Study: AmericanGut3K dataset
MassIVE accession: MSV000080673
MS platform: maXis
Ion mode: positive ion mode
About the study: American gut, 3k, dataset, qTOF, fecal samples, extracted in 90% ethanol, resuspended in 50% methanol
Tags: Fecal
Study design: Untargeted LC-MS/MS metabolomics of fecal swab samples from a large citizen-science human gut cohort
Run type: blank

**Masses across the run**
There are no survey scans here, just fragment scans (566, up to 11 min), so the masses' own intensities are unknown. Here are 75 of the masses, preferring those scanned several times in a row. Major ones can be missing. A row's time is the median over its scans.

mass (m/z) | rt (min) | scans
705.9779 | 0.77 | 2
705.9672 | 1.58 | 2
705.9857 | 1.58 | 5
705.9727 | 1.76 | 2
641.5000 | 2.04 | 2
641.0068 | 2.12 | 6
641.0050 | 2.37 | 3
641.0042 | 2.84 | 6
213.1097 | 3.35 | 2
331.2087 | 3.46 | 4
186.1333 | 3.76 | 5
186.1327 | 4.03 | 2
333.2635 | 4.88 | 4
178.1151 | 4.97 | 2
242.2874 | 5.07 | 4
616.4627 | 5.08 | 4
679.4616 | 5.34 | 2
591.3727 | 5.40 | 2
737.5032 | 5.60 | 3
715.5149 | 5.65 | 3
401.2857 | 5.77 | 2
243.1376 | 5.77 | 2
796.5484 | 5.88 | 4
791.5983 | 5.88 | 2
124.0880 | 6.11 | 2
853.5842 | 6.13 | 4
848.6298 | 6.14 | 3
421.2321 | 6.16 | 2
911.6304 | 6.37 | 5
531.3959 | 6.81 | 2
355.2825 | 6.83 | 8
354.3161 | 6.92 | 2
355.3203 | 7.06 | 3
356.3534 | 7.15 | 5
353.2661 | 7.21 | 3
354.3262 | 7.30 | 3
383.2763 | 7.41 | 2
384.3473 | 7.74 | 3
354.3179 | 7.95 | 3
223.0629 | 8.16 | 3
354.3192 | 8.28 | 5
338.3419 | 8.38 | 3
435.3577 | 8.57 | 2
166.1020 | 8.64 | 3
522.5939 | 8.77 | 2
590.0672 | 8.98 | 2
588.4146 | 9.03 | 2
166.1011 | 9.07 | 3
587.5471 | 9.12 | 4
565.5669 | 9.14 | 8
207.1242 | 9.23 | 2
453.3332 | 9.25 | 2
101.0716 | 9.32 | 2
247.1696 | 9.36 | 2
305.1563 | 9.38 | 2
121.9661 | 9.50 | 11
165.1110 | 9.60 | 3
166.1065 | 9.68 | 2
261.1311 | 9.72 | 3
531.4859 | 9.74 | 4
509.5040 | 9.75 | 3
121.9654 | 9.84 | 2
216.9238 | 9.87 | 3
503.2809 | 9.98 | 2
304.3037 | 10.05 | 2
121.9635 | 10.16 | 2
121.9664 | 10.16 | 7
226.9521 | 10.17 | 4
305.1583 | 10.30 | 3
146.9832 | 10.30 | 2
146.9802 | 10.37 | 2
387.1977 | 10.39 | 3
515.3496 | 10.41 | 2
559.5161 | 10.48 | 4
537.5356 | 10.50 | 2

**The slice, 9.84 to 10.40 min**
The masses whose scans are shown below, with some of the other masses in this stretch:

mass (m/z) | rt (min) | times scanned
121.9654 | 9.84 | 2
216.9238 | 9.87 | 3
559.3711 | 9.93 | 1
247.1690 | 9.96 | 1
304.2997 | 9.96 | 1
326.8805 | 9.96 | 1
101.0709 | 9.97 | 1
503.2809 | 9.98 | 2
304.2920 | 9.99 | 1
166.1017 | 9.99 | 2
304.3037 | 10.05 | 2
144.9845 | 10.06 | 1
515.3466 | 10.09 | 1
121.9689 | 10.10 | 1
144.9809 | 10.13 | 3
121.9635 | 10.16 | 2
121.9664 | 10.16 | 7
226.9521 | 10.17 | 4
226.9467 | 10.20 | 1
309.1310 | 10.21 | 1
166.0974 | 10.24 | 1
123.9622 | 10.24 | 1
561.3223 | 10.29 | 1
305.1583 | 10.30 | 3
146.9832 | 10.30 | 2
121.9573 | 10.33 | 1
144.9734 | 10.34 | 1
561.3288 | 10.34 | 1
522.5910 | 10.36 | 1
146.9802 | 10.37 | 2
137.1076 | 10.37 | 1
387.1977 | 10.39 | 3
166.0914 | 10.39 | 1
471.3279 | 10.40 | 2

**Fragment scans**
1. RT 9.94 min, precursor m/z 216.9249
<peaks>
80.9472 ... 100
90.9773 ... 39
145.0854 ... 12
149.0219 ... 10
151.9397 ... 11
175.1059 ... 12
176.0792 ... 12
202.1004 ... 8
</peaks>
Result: Reads as inorganic or metal-containing ion.

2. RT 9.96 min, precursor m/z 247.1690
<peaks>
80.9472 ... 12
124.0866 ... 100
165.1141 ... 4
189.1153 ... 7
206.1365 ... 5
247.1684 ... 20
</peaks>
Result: Tentative composition C16H23O2+. This scan alone may not settle the call. Some main peaks are unassigned, so the spectrum may be mixed.

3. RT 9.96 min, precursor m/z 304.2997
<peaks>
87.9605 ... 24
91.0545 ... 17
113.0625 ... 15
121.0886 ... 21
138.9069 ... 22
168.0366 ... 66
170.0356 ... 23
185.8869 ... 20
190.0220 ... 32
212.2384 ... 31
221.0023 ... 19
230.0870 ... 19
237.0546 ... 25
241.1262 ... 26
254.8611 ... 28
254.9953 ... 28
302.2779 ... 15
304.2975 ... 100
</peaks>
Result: Tentative composition C21H38N+. This scan alone may not settle the call. Some main peaks are unassigned, so the spectrum may be mixed.

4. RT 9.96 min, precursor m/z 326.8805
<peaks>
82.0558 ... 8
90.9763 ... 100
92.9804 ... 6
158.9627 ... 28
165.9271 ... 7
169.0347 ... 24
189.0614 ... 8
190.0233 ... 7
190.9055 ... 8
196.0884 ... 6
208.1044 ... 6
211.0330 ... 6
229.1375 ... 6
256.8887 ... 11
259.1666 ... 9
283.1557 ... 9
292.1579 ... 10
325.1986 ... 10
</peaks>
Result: Reads as inorganic or metal-containing ion. This scan alone may not settle the call.

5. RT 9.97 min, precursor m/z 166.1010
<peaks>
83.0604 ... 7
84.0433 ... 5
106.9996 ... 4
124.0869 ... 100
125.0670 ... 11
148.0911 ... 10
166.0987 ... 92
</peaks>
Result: Mass differences fit H2O to 148.0911.

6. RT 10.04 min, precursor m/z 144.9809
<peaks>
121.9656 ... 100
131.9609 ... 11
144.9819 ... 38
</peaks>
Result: Reads as inorganic or metal-containing ion.

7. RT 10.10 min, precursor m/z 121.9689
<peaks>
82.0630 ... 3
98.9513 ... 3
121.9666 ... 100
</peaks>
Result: Reads as inorganic or metal-containing ion. This scan alone may not settle the call.

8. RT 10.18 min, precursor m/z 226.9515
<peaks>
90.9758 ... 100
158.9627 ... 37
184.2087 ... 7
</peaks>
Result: Reads as salt cluster ion.

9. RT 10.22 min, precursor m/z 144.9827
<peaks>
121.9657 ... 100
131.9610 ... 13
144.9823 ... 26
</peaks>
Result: Reads as inorganic or metal-containing ion.

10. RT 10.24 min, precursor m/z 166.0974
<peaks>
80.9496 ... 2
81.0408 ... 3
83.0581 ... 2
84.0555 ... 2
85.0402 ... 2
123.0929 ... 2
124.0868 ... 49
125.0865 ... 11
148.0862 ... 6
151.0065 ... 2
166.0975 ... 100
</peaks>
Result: Mass differences fit H2O to 148.0862, C2H2O to 124.0868. Fragments: 148.0862 C8H10N3+, 124.0868 C6H10N3+, 85.0402 C3H5N2O+, 84.0555 C3H6N3+. Likely formula C8H11N3O ([M+H]+, ion C8H12N3O+).
Structure candidates for C8H11N3O [M+H]+, most likely first:
- N-(2,5-dimethylpyrimidin-4-yl)acetamide, CC(=O)Nc1nc(C)ncc1C (in silico), p=0.09
- CC(=O)Nc1cnc(C)nc1C (in silico), p=0.04
- CC(=O)Nc1nc(C)cnc1C (in silico), p=0.04
- none of these, p=0.83

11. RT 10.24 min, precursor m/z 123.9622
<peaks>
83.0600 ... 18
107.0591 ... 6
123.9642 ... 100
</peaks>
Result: Reads as inorganic or metal-containing ion. This scan alone may not settle the call.

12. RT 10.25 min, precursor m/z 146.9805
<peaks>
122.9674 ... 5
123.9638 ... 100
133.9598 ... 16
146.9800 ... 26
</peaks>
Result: Reads as inorganic or metal-containing ion.

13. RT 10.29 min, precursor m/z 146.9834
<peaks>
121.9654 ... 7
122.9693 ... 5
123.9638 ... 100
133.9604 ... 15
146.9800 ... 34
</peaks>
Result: Reads as inorganic or metal-containing ion.

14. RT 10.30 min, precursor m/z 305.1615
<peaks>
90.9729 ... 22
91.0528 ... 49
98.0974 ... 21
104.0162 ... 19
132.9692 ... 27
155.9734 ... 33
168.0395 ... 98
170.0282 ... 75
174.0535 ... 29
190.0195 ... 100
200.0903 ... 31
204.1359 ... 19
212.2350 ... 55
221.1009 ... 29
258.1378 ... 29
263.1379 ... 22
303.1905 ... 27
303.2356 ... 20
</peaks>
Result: Small ions: 168.0395 C6H6N3O3+.

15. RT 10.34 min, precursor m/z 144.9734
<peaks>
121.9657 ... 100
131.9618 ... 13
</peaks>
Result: Reads as inorganic or metal-containing ion.

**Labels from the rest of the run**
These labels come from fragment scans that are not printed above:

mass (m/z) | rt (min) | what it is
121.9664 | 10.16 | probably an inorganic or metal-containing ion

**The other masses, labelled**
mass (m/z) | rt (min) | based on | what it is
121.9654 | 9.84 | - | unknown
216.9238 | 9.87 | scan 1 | probably an inorganic or metal-containing ion
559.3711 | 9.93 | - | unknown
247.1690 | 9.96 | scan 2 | tentatively C16H23O2+ (the spectrum may be mixed)
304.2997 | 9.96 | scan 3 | tentatively C21H38N+ (the spectrum may be mixed)
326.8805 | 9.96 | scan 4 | probably an inorganic or metal-containing ion
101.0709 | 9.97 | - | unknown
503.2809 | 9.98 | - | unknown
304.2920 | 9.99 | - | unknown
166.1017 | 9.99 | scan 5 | unknown
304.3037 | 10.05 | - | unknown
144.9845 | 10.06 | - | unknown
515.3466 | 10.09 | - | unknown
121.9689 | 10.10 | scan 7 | probably an inorganic or metal-containing ion
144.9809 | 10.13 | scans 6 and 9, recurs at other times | probably an inorganic or metal-containing ion (perhaps background, or a peak's tail)
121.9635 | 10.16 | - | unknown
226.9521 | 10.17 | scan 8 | probably a salt cluster ion
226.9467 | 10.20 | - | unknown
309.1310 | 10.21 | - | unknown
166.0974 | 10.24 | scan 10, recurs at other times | probably C8H11N3O [M+H]+ (perhaps background, or a peak's tail)
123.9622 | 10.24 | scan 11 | probably an inorganic or metal-containing ion
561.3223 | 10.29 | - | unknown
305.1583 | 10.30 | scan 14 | unknown
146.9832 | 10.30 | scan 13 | probably an inorganic or metal-containing ion
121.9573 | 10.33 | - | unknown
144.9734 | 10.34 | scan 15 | probably an inorganic or metal-containing ion
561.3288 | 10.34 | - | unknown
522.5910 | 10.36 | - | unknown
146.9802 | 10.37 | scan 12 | probably an inorganic or metal-containing ion
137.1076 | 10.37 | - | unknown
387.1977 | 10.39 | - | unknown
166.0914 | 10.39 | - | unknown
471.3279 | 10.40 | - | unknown